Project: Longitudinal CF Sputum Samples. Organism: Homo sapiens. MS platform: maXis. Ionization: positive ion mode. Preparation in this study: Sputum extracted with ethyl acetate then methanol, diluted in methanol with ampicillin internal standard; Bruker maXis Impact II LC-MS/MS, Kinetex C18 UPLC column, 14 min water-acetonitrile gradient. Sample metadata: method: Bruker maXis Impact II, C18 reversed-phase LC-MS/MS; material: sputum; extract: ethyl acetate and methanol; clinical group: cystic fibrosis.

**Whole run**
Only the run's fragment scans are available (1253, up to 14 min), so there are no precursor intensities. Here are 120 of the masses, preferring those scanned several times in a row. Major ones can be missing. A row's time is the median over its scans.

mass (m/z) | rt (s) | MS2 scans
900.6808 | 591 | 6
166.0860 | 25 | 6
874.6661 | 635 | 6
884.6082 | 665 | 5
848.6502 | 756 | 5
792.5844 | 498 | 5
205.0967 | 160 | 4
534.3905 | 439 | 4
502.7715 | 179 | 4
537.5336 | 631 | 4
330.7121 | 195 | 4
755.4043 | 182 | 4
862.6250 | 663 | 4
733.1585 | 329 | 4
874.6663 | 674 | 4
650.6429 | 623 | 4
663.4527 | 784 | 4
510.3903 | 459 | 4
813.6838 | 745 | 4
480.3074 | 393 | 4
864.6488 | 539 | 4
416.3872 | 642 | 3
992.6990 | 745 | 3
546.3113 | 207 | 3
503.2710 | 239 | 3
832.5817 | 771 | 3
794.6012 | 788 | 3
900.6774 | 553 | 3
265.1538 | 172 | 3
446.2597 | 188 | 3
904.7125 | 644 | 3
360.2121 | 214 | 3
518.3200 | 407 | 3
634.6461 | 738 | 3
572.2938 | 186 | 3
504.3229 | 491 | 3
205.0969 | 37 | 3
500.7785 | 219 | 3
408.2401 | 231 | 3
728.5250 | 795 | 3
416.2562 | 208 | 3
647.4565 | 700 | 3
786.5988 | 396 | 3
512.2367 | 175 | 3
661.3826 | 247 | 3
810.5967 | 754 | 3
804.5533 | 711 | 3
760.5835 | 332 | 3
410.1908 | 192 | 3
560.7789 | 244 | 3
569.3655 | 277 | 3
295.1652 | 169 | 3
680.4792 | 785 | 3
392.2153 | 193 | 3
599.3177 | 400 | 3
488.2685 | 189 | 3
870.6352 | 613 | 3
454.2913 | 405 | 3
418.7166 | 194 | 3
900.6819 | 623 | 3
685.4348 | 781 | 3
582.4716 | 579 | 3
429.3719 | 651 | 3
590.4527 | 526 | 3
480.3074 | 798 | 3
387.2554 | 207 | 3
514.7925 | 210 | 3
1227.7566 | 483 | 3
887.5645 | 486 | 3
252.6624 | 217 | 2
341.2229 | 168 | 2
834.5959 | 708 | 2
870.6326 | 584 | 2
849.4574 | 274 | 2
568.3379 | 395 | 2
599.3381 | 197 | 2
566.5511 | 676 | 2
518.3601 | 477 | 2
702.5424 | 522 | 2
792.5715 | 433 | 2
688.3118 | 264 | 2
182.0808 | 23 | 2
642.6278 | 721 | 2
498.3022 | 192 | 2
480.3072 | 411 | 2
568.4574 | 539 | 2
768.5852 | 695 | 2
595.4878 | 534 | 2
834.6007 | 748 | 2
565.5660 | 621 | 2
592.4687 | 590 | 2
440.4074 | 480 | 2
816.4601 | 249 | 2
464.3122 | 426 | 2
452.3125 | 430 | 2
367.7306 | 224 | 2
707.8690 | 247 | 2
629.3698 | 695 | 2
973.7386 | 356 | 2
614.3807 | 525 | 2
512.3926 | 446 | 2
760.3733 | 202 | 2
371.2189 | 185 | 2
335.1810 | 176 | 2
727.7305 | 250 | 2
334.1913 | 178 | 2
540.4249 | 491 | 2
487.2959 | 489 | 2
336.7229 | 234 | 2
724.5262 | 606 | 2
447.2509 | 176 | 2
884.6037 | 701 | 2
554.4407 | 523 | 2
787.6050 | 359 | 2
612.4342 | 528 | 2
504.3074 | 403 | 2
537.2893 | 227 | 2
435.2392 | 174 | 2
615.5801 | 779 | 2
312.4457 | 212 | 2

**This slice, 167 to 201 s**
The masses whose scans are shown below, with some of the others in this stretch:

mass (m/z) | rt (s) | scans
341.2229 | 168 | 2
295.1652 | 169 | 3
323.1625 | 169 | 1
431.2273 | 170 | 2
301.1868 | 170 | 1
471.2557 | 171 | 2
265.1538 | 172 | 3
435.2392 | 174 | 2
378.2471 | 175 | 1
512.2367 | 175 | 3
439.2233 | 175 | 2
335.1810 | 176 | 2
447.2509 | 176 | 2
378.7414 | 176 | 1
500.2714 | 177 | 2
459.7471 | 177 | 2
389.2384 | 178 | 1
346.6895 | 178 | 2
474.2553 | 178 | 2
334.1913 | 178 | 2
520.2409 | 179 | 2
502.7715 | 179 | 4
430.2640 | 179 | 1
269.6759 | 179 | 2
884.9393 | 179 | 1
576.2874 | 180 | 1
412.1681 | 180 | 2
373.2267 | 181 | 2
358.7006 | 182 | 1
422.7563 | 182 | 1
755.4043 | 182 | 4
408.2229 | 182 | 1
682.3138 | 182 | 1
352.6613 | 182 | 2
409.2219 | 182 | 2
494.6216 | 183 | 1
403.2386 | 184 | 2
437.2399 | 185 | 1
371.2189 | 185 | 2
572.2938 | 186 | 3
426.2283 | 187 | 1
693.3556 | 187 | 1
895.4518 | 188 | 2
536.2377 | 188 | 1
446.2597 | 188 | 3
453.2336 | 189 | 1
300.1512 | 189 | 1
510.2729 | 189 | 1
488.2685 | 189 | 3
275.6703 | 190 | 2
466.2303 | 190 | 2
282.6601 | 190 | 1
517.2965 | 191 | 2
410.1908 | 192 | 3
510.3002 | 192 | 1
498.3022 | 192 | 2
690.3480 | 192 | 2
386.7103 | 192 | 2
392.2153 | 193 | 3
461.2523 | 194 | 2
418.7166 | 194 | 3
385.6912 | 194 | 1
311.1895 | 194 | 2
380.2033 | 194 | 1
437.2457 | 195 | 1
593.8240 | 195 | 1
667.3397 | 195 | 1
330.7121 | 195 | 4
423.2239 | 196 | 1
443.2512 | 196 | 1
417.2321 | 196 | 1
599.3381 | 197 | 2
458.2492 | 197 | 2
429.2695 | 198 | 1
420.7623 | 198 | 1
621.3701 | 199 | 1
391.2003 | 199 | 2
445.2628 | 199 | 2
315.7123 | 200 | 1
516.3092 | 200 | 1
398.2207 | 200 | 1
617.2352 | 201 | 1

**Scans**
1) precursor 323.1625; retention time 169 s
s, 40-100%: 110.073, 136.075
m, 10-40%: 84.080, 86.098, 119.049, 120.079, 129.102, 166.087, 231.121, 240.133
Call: Low-mass fragments fit 84.080 C5H10N+.

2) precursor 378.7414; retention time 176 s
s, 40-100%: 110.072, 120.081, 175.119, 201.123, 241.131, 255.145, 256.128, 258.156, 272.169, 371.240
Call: Low-mass fragments fit 120.081 C8H10N+.

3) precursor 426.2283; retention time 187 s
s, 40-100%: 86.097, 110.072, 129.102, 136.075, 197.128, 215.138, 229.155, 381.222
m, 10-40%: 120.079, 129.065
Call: Best ion formula, uncertain: C25H32NO5+. This scan alone may not settle the call. Some main peaks are unassigned, so the spectrum may be mixed.

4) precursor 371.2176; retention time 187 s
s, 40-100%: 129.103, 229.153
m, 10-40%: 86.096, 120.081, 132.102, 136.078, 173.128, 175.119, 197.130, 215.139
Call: Low-mass fragments fit 132.102 C6H14NO2+, 129.103 C6H13N2O+, 120.081 C8H10N+, 86.096 C5H12N+.

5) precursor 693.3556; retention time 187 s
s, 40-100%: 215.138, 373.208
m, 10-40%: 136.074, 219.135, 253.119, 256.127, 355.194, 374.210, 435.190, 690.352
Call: Unassigned.

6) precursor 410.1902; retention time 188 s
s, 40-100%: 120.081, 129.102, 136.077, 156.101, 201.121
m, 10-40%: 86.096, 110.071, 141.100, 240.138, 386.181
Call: Composition C19H28N3O7+; not identified further.
Peak formulas, by exact mass:
m/z 86.096 C5H12N+
m/z 110.071 C5H8N3+
m/z 120.081 C8H10N+
m/z 129.102 C6H13N2O+
m/z 156.101 C8H14NO2+
m/z 240.138 C16H18NO+

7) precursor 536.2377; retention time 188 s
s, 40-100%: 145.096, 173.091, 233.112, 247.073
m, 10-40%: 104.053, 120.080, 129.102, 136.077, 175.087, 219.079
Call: Best ion formula, uncertain: C21H38N5O9S+.
Peak formulas, by exact mass:
m/z 104.053 C4H10NS+
m/z 120.080 C8H10N+
m/z 129.102 C6H13N2O+
m/z 145.096 C6H13N2O2+
m/z 173.091 C7H13N2O3+
m/z 175.087 C10H11N2O+

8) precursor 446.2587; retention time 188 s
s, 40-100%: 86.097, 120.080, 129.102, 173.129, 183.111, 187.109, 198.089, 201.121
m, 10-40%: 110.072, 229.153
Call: Low-mass fragments fit 120.080 C8H10N+, 86.097 C5H12N+.

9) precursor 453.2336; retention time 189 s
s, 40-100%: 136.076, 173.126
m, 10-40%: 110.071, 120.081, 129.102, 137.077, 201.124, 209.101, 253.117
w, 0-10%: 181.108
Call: [M+H]+ of C21H32N4O7; a weak lead is CC(C)CC(NC(=O)C(N)CO)C(=O)NC(Cc1ccc(O)cc1)C(=O)NC(C)C(=O)O or something close to it. Likely class: Polypeptides.
Peak formulas, by exact mass:
m/z 110.071 C5H8N3+
m/z 120.081 C8H10N+
m/z 129.102 C6H13N2O+
m/z 136.076 C8H10NO+
m/z 181.108 C8H13N4O+
m/z 253.117 C12H17N2O4+
Candidates for C21H32N4O7 [M+H]+, with the chance of each:
CC(C)CC(NC(=O)C(N)CO)C(=O)NC(Cc1ccc(O)cc1)C(=O)NC(C)C(=O)O: 16%
CCC(C)C(NC(=O)C(N)CO)C(=O)NC(Cc1ccc(O)cc1)C(=O)NC(C)C(=O)O (in silico): 4%
not listed: 80%

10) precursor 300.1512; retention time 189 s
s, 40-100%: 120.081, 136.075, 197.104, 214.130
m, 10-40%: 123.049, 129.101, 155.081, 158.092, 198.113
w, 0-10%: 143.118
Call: Low-mass fragments fit 158.092 C6H12N3O2+, 120.081 C8H10N+.

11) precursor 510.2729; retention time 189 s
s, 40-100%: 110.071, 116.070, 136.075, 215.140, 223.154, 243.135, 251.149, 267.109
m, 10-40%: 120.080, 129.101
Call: Low-mass fragments fit 136.075 C8H10NO+, 120.080 C8H10N+, 116.070 C5H10NO2+.

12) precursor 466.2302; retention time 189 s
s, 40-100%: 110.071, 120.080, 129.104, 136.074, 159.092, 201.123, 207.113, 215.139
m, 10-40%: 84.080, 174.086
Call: C21H32N5O7+; most likely C21H31N5O7 as [M+H]+. No structure assigned. This scan alone may not settle the call.
Peak formulas, by exact mass:
m/z 84.080 C5H10N+
m/z 110.071 C5H8N3+
m/z 120.080 C8H10N+
m/z 159.092 C10H11N2+
m/z 201.123 C9H17N2O3+
m/z 207.113 C11H15N2O2+
m/z 215.139 C10H19N2O3+
Candidates for C21H31N5O7 [M+H]+, with the chance of each:
CC(C)C(NC(=O)C(Cc1ccccc1)NC(=O)C(CO)NC(=O)C(N)CC(N)=O)C(=O)O (in silico): 12%
not listed: 88%

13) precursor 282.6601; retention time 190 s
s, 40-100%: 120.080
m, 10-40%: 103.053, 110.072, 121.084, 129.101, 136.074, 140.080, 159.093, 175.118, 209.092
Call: Not annotated.

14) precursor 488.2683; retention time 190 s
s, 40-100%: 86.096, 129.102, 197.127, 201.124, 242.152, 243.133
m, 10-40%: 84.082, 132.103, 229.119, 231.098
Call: Low-mass fragments fit 86.096 C5H12N+.

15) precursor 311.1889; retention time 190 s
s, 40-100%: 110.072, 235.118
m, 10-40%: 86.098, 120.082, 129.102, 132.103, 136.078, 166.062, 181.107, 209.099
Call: Low-mass fragments fit 129.102 C6H13N2O+.

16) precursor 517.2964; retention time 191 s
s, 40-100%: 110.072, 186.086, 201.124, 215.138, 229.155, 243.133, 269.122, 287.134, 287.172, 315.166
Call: C22H41N6O8+; most likely C22H40N6O8 as [M+H]+. No structure assigned. This scan alone may not settle the call.
Peak formulas, by exact mass:
m/z 201.124 C9H17N2O3+
m/z 229.155 C11H21N2O3+
m/z 243.133 C11H19N2O4+
m/z 269.122 C10H21O8+
m/z 287.134 C11H19N4O5+
m/z 287.172 C12H23N4O4+
m/z 315.166 C13H23N4O5+

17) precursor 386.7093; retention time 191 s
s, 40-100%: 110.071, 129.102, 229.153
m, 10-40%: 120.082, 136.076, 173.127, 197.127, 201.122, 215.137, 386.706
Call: Low-mass fragments fit 136.076 C8H10NO+, 129.102 C6H13N2O+, 110.071 C5H8N3+.

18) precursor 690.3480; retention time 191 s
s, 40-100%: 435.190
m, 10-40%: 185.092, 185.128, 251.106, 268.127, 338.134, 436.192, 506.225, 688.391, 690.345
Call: Not annotated.

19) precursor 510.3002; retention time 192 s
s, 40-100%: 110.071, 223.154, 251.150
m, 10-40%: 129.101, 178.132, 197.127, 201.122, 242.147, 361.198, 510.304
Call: C23H40N7O6+; most likely C23H39N7O6 as [M+H]+. No structure assigned.
Peak formulas, by exact mass:
m/z 110.071 C5H8N3+
m/z 201.122 C9H17N2O3+
m/z 242.147 C6H20N5O5+
m/z 251.150 C12H19N4O2+
m/z 361.198 C17H25N6O3+
m/z 510.304 C23H40N7O6+ precursor

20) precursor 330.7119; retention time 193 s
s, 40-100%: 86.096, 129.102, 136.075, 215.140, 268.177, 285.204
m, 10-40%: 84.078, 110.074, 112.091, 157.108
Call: Low-mass fragments fit 129.102 C6H13N2O+, 86.096 C5H12N+.

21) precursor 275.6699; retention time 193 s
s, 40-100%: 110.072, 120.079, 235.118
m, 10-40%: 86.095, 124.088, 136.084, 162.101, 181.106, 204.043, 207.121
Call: Unknown.

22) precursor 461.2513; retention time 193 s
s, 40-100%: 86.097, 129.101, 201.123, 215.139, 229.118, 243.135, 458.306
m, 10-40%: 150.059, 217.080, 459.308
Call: Low-mass fragments fit 86.097 C5H12N+.

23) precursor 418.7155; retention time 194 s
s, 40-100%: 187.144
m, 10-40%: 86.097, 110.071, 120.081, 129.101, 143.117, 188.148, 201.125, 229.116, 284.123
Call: Low-mass fragments fit 120.081 C8H10N+, 110.071 C5H8N3+, 86.097 C5H12N+.

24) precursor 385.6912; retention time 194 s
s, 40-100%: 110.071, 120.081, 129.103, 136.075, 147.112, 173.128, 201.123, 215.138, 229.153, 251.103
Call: Low-mass fragments fit 173.128 C8H17N2O2+, 147.112 C6H15N2O2+, 129.103 C6H13N2O+, 120.081 C8H10N+.

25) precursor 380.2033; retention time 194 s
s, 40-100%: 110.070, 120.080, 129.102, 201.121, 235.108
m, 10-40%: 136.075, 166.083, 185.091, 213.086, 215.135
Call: No annotation.

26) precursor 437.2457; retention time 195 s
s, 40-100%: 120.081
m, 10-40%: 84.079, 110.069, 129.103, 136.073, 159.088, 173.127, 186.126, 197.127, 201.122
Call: Low-mass fragments fit 129.103 C6H13N2O+, 120.081 C8H10N+.

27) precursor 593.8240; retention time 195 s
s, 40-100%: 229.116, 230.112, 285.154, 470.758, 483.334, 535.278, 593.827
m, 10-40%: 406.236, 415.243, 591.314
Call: No confident match or formula.

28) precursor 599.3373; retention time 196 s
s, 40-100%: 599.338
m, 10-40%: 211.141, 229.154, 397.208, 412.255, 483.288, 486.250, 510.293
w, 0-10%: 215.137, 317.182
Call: C27H47N6O9+; most likely C27H46N6O9 as [M+H]+. No structure assigned. This scan alone may not settle the call.
Peak formulas, by exact mass:
m/z 211.141 C9H17N5O+•
m/z 229.154 C11H21N2O3+
m/z 317.182 C13H25N4O5+
m/z 397.208 C18H29N4O6+
m/z 510.293 C24H40N5O7+ (C3H7NO2 lost)
m/z 599.338 C27H47N6O9+ precursor

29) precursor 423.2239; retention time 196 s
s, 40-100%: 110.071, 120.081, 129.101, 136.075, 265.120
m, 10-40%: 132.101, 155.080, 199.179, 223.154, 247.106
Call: Best ion formula, uncertain: C20H31N4O6+. This scan alone may not settle the call.
Peak formulas, by exact mass:
m/z 110.071 C5H8N3+
m/z 120.081 C8H10N+
m/z 129.101 C6H13N2O+
m/z 132.101 C6H14NO2+
m/z 136.075 C8H10NO+
m/z 247.106 C13H15N2O3+

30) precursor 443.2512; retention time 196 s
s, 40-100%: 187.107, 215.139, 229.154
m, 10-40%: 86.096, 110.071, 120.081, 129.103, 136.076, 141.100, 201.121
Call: Low-mass fragments fit 136.076 C8H10NO+, 120.081 C8H10N+, 110.071 C5H8N3+, 86.096 C5H12N+.

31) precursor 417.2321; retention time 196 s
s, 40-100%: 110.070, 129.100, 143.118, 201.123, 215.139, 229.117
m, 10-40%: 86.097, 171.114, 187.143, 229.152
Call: Low-mass fragments fit 143.118 C7H15N2O+, 110.070 C5H8N3+, 86.097 C5H12N+.

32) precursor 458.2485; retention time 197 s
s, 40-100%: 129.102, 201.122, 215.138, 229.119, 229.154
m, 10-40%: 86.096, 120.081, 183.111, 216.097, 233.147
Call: Low-mass fragments fit 120.081 C8H10N+, 86.096 C5H12N+.

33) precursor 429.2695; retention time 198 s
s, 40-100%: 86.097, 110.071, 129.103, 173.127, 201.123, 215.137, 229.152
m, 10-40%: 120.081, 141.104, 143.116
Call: Best ion formula, uncertain: C20H37N4O6+. This scan alone may not settle the call.
Peak formulas, by exact mass:
m/z 86.097 C5H12N+
m/z 110.071 C5H8N3+
m/z 120.081 C8H10N+
m/z 129.103 C6H13N2O+
m/z 173.127 C8H17N2O2+
m/z 201.123 C9H17N2O3+

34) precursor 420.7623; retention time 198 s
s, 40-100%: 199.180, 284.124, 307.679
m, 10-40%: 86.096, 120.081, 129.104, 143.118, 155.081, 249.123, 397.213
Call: Low-mass fragments fit 143.118 C7H15N2O+, 120.081 C8H10N+, 86.096 C5H12N+.

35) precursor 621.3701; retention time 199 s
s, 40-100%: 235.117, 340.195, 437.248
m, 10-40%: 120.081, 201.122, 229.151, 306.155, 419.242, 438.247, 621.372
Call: C29H49N8O7+; most likely C29H48N8O7 as [M+H]+. No structure assigned.
Peak formulas, by exact mass:
m/z 120.081 C8H10N+
m/z 235.117 C10H19O6+
m/z 621.372 C29H49N8O7+ precursor

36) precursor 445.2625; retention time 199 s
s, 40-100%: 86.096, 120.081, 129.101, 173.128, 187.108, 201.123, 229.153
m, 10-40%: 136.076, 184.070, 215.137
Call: Low-mass fragments fit 136.076 C8H10NO+, 120.081 C8H10N+, 86.096 C5H12N+.

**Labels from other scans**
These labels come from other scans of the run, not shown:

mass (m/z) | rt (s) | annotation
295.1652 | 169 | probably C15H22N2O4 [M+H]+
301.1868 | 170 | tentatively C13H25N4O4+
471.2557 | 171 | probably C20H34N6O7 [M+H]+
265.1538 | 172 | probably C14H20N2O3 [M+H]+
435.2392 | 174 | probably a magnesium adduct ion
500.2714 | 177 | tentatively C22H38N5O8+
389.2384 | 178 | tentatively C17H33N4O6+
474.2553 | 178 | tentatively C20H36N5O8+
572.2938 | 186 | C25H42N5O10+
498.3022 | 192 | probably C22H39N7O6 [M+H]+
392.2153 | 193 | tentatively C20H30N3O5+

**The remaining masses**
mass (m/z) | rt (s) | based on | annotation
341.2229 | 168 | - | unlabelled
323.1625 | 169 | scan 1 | unlabelled
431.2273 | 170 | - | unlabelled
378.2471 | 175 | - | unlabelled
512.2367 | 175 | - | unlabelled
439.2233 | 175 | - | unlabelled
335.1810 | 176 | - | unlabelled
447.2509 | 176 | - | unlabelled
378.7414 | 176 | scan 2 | unlabelled
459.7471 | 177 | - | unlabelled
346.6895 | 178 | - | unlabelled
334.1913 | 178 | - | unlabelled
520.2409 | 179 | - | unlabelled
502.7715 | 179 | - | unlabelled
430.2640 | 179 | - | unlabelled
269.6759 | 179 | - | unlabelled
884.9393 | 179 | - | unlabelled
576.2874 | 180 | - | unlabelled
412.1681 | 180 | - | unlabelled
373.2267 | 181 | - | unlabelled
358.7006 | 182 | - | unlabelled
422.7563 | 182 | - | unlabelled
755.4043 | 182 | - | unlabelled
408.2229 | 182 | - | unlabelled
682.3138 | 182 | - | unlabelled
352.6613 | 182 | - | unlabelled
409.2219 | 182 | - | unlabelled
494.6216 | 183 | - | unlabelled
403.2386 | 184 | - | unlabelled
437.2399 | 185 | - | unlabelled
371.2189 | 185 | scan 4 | unlabelled
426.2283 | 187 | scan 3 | tentatively C25H32NO5+ (the spectrum may be mixed)
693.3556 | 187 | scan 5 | unlabelled
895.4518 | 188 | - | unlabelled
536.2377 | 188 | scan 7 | tentatively C21H38N5O9S+
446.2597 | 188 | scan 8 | unlabelled
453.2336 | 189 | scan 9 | tentatively CC(C)CC(NC(=O)C(N)CO)C(=O)NC(Cc1ccc(O)cc1)C(=O)NC(C)C(=O)O or an isomer, C21H32N4O7 [M+H]+
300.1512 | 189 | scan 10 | unlabelled
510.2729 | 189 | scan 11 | unlabelled
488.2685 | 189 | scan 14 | unlabelled
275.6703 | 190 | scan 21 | unlabelled
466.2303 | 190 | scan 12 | probably C21H31N5O7 [M+H]+
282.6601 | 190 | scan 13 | unlabelled
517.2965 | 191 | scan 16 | probably C22H40N6O8 [M+H]+
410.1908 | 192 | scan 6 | C19H28N3O7+
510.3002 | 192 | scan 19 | probably C23H39N7O6 [M+H]+
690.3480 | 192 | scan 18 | unlabelled
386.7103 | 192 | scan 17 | unlabelled
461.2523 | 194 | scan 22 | unlabelled
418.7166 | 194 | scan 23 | unlabelled
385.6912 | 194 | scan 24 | unlabelled
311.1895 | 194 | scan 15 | unlabelled
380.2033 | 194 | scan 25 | unlabelled
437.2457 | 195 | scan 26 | unlabelled
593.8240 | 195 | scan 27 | unlabelled
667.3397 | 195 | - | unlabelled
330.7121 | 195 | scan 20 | unlabelled
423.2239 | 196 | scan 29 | tentatively C20H31N4O6+
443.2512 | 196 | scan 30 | unlabelled
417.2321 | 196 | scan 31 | unlabelled
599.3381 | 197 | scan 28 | probably C27H46N6O9 [M+H]+
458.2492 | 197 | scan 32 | unlabelled
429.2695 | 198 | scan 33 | tentatively C20H37N4O6+
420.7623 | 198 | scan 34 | unlabelled
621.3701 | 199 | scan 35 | probably C29H48N8O7 [M+H]+
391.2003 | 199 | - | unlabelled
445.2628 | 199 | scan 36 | unlabelled
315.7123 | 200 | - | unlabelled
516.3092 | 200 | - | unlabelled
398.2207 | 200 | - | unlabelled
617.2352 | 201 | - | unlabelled